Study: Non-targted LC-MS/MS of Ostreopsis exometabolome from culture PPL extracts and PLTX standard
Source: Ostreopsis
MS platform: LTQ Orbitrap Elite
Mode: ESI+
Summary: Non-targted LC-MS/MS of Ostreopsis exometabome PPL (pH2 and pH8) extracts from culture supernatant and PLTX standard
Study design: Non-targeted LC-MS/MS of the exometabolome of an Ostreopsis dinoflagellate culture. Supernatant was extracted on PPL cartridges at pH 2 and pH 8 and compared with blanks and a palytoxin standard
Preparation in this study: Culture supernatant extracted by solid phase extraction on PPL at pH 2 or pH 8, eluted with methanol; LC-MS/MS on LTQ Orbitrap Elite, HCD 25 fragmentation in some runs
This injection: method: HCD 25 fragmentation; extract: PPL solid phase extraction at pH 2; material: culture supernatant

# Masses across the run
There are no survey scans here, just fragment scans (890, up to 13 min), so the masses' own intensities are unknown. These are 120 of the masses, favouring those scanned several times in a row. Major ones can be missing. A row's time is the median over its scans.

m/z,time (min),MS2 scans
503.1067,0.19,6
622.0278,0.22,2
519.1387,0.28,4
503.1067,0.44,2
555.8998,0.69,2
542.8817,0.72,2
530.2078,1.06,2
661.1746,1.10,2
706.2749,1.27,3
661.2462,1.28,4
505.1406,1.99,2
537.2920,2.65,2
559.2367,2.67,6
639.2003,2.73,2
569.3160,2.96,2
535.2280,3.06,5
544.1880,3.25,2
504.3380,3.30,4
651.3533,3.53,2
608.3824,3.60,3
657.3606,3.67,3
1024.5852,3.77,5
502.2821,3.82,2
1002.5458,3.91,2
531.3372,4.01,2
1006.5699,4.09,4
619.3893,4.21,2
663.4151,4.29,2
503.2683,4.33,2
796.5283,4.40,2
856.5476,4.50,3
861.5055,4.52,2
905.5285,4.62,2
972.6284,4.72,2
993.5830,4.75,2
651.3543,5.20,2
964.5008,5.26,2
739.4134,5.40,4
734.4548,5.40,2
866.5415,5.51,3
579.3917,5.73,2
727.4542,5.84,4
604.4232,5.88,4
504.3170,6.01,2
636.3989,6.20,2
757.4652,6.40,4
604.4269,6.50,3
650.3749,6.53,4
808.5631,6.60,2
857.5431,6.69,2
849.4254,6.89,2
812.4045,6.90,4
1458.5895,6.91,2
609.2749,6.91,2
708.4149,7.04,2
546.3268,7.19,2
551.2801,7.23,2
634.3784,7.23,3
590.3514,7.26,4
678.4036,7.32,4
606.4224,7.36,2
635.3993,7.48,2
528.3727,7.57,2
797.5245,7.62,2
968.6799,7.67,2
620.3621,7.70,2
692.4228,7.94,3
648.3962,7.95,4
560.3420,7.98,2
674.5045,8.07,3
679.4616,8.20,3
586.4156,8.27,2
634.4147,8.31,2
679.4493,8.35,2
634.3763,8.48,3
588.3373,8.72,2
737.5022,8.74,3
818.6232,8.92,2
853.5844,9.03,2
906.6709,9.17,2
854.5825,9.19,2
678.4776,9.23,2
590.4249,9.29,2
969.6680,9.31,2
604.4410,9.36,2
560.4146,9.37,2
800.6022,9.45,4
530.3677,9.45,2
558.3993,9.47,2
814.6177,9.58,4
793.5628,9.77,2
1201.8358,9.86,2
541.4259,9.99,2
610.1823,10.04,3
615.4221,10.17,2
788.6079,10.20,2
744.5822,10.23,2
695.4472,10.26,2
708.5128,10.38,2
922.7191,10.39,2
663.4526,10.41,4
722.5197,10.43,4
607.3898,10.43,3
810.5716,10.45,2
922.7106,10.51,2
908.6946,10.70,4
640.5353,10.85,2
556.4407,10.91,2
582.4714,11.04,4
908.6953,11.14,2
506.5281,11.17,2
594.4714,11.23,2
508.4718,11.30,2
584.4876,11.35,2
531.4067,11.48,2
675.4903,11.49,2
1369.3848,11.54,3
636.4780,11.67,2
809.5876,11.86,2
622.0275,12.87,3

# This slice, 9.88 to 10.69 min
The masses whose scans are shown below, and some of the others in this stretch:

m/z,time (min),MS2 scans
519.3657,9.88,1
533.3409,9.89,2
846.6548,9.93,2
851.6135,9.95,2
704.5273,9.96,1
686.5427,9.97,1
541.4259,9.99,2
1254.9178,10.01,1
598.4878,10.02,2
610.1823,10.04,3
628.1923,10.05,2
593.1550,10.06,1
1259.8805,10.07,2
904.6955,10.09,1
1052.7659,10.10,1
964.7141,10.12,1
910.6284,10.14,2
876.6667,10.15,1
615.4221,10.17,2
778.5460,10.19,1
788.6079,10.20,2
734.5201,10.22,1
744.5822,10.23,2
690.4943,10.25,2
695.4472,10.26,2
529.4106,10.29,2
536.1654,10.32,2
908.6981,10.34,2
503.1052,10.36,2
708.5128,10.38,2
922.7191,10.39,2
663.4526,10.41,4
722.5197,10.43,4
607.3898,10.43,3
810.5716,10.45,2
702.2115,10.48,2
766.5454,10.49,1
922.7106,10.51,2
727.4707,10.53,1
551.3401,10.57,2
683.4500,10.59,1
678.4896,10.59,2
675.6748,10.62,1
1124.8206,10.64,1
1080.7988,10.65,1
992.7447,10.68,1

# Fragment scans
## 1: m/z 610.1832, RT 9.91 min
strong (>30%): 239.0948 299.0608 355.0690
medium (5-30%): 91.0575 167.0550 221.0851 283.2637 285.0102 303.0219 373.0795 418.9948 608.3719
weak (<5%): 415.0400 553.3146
Reads as siloxane background ion. Estimated probability 0.95.

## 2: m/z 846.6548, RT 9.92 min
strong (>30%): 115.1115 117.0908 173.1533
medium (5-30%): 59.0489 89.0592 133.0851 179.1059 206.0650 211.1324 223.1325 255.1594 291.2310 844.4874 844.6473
Likely formula C43H88O14 ([M+NH4]+, ion C43H92NO14+). A better scan would help confirm this. Estimated probability 0.73.
Candidates for C43H88O14 [M+NH4]+, with the chance of each: 0.12 CCCCOCC(C)OCC(C)OCC(C)OCC(C)OCC(C)OCC(C)OCC(C)OCC(C)OCC(C)OCC(C)OCC(C)OCC(C)OCC(C)O (in silico) | 0.07 CCCCOC(C)COC(C)COC(C)COC(C)COC(C)COC(C)COC(C)COC(C)COC(C)COC(C)COC(C)COC(C)COC(C)CO | 0.81 not listed
Fragment ions: 291.2310: C19H31O2+ | 255.1594: C14H23O4+ | 223.1325: C13H19O3+ | 211.1324: C12H19O3+ | 206.0650: C7H12NO6+ | 179.1059: C11H15O2+ | 173.1533: C10H21O2+ | 117.0908: C6H13O2+ | 115.1115: C7H15O+ | 89.0592: C4H9O2+ | 59.0489: C3H7O+

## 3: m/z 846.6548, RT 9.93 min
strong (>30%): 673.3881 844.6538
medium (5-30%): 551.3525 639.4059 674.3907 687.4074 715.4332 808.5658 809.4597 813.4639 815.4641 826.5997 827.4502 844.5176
Tentative composition C43H92NO14+. A better scan would help confirm this. Much of the strong signal is not assigned to this ion.

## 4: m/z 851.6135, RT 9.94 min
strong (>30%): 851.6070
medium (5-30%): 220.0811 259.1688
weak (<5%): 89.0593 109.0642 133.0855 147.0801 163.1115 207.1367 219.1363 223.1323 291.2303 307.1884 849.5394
Appears at about the same time as scan 2, and together they fit one molecule, C43H88O14, as [M+NH4]+ there and [M+Na]+ here. From this scan alone: Small ions: 163.1115 C11H15O+, 89.0593 C4H9O2+. Possible markers: 89.0593 (polyethylene glycol unit).

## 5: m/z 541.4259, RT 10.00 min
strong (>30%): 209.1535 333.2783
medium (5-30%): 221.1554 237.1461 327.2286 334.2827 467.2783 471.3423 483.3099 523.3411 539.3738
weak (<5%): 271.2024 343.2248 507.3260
Tentative composition C35H57O4+. Estimated probability 0.85.
Fragment ions: 343.2248: C22H31O3+ | 333.2783: C22H37O2+ | 209.1535: C13H21O2+

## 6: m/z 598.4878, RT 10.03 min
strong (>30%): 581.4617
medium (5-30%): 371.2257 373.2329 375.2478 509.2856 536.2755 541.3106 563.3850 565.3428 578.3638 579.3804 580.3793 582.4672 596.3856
[M+NH4]+ of C31H64O9; a weak lead is CCCCCCCCCCCCCCCOCCOCCOCCOCCOCCOCCOCCOCCO or something close to it. Estimated probability 0.62. Likely class: Organooxygen compounds. A better scan would help confirm this.
Fragment ions: 581.4617: C31H65O9+ loss of NH3 | 371.2257: C16H35O9+

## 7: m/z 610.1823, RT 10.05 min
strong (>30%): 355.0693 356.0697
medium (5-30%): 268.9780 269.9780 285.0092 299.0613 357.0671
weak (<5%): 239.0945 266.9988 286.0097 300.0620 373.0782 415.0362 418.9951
Reads as siloxane background ion. Estimated probability 0.95.

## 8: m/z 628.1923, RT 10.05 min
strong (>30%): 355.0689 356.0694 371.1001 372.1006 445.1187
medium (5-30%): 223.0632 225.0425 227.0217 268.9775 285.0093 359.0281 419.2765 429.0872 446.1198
Reads as siloxane background ion. Estimated probability 0.95.

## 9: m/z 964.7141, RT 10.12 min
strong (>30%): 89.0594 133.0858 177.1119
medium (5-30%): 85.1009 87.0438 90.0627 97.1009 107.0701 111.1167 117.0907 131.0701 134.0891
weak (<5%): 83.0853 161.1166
Likely formula C48H98O17 ([M+NH4]+, ion C48H102NO17+). Estimated probability 0.95.
Fragment ions: 177.1119: C8H17O4+ | 161.1166: C8H17O3+ | 131.0701: C6H11O3+ | 117.0907: C6H13O2+ | 111.1167: C8H15+ | 107.0701: C4H11O3+ | 97.1009: C7H13+ | 89.0594: C4H9O2+ | 87.0438: C4H7O2+ | 85.1009: C6H13+ | 83.0853: C6H11+

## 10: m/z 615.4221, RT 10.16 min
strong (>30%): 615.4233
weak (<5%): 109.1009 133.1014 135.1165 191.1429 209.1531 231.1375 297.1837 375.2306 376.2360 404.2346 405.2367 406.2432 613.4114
Small ions: 135.1165 C10H15+, 109.1009 C8H13+.

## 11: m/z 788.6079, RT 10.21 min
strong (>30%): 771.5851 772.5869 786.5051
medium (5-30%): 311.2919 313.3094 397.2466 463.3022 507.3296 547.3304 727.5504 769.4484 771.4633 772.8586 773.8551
Composition C40H86NO13+; not identified further. A better scan would help confirm this.

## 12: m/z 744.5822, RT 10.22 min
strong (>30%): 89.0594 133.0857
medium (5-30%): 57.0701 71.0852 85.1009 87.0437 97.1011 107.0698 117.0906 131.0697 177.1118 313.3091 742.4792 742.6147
Likely formula C38H78O12 ([M+NH4]+, ion C38H82NO12+). Estimated probability 0.97.
Candidates for C38H78O12 [M+NH4]+, with the chance of each: 0.44 CCCCCCCCCCCCCCCCOCCOCCOCCOCCOCCOCCOCCOCCOCCOCCOCCO | 0.56 not listed
Fragment ions: 313.3091: C20H41O2+ | 177.1118: C8H17O4+ | 131.0697: C6H11O3+ | 117.0906: C6H13O2+ | 107.0698: C4H11O3+ | 97.1011: C7H13+ | 89.0594: C4H9O2+ | 87.0437: C4H7O2+ | 85.1009: C6H13+ | 71.0852: C5H11+ | 57.0701: C4H9+

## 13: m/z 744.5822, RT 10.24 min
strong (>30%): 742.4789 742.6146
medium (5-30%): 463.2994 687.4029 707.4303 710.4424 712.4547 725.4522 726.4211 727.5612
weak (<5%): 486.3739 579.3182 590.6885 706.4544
Composition C38H82NO12+; not identified further. A better scan would help confirm this. Much of the strong signal is not assigned to this ion.

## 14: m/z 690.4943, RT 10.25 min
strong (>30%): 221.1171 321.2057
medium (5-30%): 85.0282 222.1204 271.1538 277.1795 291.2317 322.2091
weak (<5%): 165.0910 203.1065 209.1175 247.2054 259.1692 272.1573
Small ions: 85.0282 C4H5O2+. Tentative formulas, best first: C32H74N3O8P2+ 0.29.

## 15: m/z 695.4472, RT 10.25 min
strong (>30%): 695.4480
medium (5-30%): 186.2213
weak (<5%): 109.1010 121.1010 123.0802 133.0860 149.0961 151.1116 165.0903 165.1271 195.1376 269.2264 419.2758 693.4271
Small ions: 151.1116 C10H15O+. Tentative formulas, best first: C37H63N2O10+ 0.21.

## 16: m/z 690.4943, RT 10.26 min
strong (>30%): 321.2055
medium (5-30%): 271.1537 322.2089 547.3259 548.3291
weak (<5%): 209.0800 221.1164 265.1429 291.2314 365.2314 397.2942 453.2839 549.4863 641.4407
Tentative formulas, best first: C32H74N3O8P2+ 0.21.

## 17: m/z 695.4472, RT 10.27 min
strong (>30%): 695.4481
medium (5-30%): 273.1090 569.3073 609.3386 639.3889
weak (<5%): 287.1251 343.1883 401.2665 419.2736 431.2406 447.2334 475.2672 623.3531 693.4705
Tentative formulas, best first: C40H64NaO8+ 0.09.

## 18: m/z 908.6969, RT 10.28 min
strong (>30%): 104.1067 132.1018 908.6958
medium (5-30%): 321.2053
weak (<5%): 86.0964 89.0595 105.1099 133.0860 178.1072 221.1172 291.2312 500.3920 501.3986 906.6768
Tentative composition C56H94NO8+. Estimated probability 0.69.
Fragment ions: 908.6958: precursor | 321.2053: C19H29O4+ | 132.1018: C6H14NO2+ | 104.1067: C5H14NO+

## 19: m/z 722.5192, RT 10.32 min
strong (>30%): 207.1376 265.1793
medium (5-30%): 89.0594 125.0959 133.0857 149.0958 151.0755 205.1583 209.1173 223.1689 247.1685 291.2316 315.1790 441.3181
Likely formula C41H68O9 ([M+NH4]+, ion C41H72NO9+). Estimated probability 0.94.
Fragment ions: 441.3181: C25H45O6+ | 315.1790: C16H27O6+ | 291.2316: C19H31O2+ | 265.1793: C16H25O3+ | 247.1685: C16H23O2+ | 223.1689: C14H23O2+ | 209.1173: C12H17O3+ | 207.1376: C13H19O2+ | 205.1583: C14H21O+ | 151.0755: C9H11O2+ | 149.0958: C10H13O+ | 125.0959: C8H13O+

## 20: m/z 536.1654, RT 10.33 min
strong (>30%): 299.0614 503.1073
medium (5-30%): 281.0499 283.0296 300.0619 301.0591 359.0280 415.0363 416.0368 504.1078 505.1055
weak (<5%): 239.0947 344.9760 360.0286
Reads as siloxane background ion. Estimated probability 0.95.

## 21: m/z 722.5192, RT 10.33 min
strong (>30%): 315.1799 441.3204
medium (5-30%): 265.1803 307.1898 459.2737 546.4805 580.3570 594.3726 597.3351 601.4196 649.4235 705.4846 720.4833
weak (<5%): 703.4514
Likely formula C41H68O9 ([M+NH4]+, ion C41H72NO9+). A better scan would help confirm this. Estimated probability 0.88.
Fragment ions: 594.3726: C33H54O9+• | 441.3204: C25H45O6+ | 315.1799: C16H27O6+ | 307.1898: C18H27O4+ | 265.1803: C16H25O3+

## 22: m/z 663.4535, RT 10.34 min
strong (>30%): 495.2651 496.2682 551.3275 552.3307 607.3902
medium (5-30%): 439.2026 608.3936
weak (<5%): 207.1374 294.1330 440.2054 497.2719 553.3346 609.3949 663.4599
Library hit: Tris(2,4-di-tert-butylphenyl)phosphate; C42H63O4P; [M+H]+; CC(C)(C)c1ccc(OP(=O)(Oc2ccc(C(C)(C)C)cc2C(C)(C)C)Oc2ccc(C(C)(C)C)cc2C(C)(C)C)c(C(C)(C)C)c1.
Fragment ions: 663.4599: precursor | 607.3902: C38H56O4P+ loss of C4H8 | 551.3275: C34H48O4P+ | 495.2651: C30H40O4P+ | 439.2026: C26H32O4P+

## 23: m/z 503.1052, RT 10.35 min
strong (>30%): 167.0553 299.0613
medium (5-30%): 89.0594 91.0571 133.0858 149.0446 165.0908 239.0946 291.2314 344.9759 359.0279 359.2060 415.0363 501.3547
Reads as siloxane background ion. Estimated probability 0.95.

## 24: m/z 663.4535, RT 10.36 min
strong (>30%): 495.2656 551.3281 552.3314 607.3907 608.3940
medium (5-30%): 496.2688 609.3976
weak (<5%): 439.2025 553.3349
Tris(2,4-di-tert-butylphenyl)phosphate, C42H63O4P, [M+H]+, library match (level 2). SMILES CC(C)(C)c1ccc(OP(=O)(Oc2ccc(C(C)(C)C)cc2C(C)(C)C)Oc2ccc(C(C)(C)C)cc2C(C)(C)C)c(C(C)(C)C)c1.
Fragment ions: 607.3907: C38H56O4P+ loss of C4H8 | 551.3281: C34H48O4P+ | 495.2656: C30H40O4P+ | 439.2025: C26H32O4P+

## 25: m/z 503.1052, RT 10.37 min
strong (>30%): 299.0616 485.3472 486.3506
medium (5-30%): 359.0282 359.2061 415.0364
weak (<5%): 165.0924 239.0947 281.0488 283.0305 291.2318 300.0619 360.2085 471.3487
Reads as siloxane background ion. A better scan would help confirm this. Estimated probability 0.93.

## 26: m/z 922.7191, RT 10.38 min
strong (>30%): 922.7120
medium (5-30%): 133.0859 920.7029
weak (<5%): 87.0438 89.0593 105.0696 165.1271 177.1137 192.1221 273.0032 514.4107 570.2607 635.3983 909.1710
Small ions: 165.1271 C11H17O+, 105.0696 C8H9+, 89.0593 C4H9O2+, 87.0438 C4H7O2+. Possible markers: 89.0593 (polyethylene glycol unit).

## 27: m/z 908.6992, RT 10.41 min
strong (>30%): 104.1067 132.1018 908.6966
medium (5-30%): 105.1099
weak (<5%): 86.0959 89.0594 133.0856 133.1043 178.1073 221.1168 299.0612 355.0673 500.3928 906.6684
Tentative composition C56H94NO8+. Estimated probability 0.69.
Fragment ions: 908.6966: precursor | 178.1073: C7H16NO4+ | 132.1018: C6H14NO2+ | 104.1067: C5H14NO+

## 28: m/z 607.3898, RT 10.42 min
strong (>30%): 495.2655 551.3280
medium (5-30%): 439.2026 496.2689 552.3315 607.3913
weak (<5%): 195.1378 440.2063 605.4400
Likely formula C38H55O4P ([M+H]+, ion C38H56O4P+). Estimated probability 0.86.
Candidates for C38H55O4P [M+H]+, with the chance of each: 0.17 CC(C)(C)c1ccc(OP(=O)(Oc2ccc(C(C)(C)C)cc2C(C)(C)C)Oc2ccc(C(C)(C)C)cc2C(C)(C)C)cc1 (in silico) | 0.03 (2-tert-butylphenyl) bis(2,4-ditert-butylphenyl) phosphate, CC(C)(C)c1ccc(OP(=O)(Oc2ccccc2C(C)(C)C)Oc2ccc(C(C)(C)C)cc2C(C)(C)C)c(C(C)(C)C)c1 | 0.80 not listed
Fragment ions: 607.3913: precursor | 551.3280: C34H48O4P+ loss of C4H8 | 495.2655: C30H40O4P+ | 439.2026: C26H32O4P+

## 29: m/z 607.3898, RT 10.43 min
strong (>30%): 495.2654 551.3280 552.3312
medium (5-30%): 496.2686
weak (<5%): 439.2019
Likely formula C38H55O4P ([M+H]+, ion C38H56O4P+). Estimated probability 0.87.
Candidates for C38H55O4P [M+H]+, with the chance of each: 0.17 CC(C)(C)c1ccc(OP(=O)(Oc2ccc(C(C)(C)C)cc2C(C)(C)C)Oc2ccc(C(C)(C)C)cc2C(C)(C)C)cc1 (in silico) | 0.03 (2-tert-butylphenyl) bis(2,4-ditert-butylphenyl) phosphate, CC(C)(C)c1ccc(OP(=O)(Oc2ccccc2C(C)(C)C)Oc2ccc(C(C)(C)C)cc2C(C)(C)C)c(C(C)(C)C)c1 | 0.80 not listed
Fragment ions: 551.3280: C34H48O4P+ loss of C4H8 | 495.2654: C30H40O4P+

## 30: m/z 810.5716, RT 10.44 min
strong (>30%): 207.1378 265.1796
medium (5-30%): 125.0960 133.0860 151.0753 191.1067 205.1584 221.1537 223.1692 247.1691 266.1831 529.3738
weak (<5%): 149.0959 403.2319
Small ions: 125.0960 C8H13O+.

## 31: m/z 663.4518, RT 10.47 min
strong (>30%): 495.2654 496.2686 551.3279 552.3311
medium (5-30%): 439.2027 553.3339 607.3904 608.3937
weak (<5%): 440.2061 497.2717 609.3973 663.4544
Tris(2,4-di-tert-butylphenyl)phosphate, C42H63O4P, [M+H]+, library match (level 2). SMILES CC(C)(C)c1ccc(OP(=O)(Oc2ccc(C(C)(C)C)cc2C(C)(C)C)Oc2ccc(C(C)(C)C)cc2C(C)(C)C)c(C(C)(C)C)c1 A positional isomer or stereoisomer could give the same spectrum.
Fragment ions: 663.4544: precursor | 607.3904: C38H56O4P+ loss of C4H8 | 551.3279: C34H48O4P+ | 495.2654: C30H40O4P+ | 439.2027: C26H32O4P+

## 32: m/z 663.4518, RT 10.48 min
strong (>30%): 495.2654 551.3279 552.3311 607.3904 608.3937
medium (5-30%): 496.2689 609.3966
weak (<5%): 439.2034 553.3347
C42H63O4P, seen as [M+H]+. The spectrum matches Tris(2,4-di-tert-butylphenyl)phosphate, CC(C)(C)c1ccc(OP(=O)(Oc2ccc(C(C)(C)C)cc2C(C)(C)C)Oc2ccc(C(C)(C)C)cc2C(C)(C)C)c(C(C)(C)C)c1 (MSI level 2).
Fragment ions: 607.3904: C38H56O4P+ loss of C4H8 | 551.3279: C34H48O4P+ | 495.2654: C30H40O4P+ | 439.2034: C26H32O4P+

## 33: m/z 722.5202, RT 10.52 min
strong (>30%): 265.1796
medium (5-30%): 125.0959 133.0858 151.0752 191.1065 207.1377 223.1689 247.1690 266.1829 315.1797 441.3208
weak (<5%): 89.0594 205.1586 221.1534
Likely formula C41H68O9 ([M+NH4]+, ion C41H72NO9+). Estimated probability 0.94.
Fragment ions: 441.3208: C25H45O6+ | 315.1797: C16H27O6+ | 265.1796: C16H25O3+ | 247.1690: C16H23O2+ | 223.1689: C14H23O2+ | 221.1534: C14H21O2+ | 207.1377: C13H19O2+ | 205.1586: C14H21O+ | 191.1065: C12H15O2+ | 151.0752: C9H11O2+ | 125.0959: C8H13O+

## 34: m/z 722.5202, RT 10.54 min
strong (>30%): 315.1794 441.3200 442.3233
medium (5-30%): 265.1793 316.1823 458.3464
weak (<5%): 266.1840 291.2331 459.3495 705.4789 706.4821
Likely formula C41H68O9 ([M+NH4]+, ion C41H72NO9+). A better scan would help confirm this. Estimated probability 0.88.
Fragment ions: 458.3464: C25H48NO6+ | 441.3200: C25H45O6+ | 315.1794: C16H27O6+ | 265.1793: C16H25O3+

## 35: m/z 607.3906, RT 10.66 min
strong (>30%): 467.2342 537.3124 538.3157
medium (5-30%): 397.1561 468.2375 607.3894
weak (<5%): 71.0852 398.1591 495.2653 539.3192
Tentative composition C38H56O4P+. Estimated probability 0.74.
Fragment ions: 607.3894: precursor | 537.3124: C33H46O4P+ loss of C5H10 | 467.2342: C28H36O4P+ | 397.1561: C23H26O4P+

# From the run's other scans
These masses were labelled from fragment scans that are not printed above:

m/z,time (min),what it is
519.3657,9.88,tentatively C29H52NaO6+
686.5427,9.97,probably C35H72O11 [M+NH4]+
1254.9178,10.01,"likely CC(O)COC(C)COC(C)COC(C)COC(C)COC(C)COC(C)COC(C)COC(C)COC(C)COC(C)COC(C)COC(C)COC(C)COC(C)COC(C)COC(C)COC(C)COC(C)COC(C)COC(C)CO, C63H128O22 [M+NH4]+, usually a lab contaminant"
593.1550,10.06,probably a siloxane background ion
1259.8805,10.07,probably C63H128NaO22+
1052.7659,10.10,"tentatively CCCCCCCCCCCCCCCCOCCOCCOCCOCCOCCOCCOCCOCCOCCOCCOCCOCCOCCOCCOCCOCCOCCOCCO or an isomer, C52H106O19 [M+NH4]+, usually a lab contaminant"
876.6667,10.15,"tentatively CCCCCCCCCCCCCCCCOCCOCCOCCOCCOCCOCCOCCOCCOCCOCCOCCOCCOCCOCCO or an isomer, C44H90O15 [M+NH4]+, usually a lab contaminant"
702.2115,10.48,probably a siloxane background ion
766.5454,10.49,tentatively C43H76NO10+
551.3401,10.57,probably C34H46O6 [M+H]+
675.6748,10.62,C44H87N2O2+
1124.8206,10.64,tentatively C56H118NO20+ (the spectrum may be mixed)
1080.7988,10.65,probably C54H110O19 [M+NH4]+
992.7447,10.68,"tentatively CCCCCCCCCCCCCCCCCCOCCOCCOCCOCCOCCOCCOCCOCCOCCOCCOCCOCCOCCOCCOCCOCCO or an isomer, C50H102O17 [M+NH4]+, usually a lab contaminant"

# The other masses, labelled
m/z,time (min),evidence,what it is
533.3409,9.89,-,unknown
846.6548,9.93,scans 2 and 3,probably C43H88O14 [M+NH4]+
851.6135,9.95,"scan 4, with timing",probably [M+Na]+ of the molecule that gives 846.6548 (C43H88O14)
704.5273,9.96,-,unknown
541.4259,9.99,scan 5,tentatively C35H57O4+
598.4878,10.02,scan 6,"tentatively CCCCCCCCCCCCCCCOCCOCCOCCOCCOCCOCCOCCOCCO or an isomer, C31H64O9 [M+NH4]+, usually a lab contaminant"
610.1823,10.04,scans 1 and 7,probably a siloxane background ion
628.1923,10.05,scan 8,probably a siloxane background ion
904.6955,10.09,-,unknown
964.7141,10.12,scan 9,probably C48H98O17 [M+NH4]+
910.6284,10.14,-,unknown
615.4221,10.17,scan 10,unknown
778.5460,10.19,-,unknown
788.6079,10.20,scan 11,probably C40H86NO13+
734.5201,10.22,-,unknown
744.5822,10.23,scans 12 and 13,probably C38H78O12 [M+NH4]+
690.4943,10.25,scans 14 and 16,unknown
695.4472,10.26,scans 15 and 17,unknown
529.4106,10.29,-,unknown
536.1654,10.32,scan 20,probably a siloxane background ion
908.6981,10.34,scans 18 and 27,tentatively C56H94NO8+
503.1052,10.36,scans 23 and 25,probably a siloxane background ion
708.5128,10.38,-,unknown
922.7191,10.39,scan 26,unknown
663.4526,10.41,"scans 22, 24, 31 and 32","putatively Tris(2,4-di-tert-butylphenyl)phosphate, C42H63O4P [M+H]+, usually a lab contaminant"
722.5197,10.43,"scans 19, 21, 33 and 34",probably C41H68O9 [M+NH4]+
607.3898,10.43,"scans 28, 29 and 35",probably C38H55O4P [M+H]+
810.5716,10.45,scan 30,unknown
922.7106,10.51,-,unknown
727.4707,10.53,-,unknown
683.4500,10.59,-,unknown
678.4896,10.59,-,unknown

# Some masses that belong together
- At 9.93 min, 2 masses probably come from one molecule, C43H88O14: 846.6548 [M+NH4]+ and 851.6135 [M+Na]+.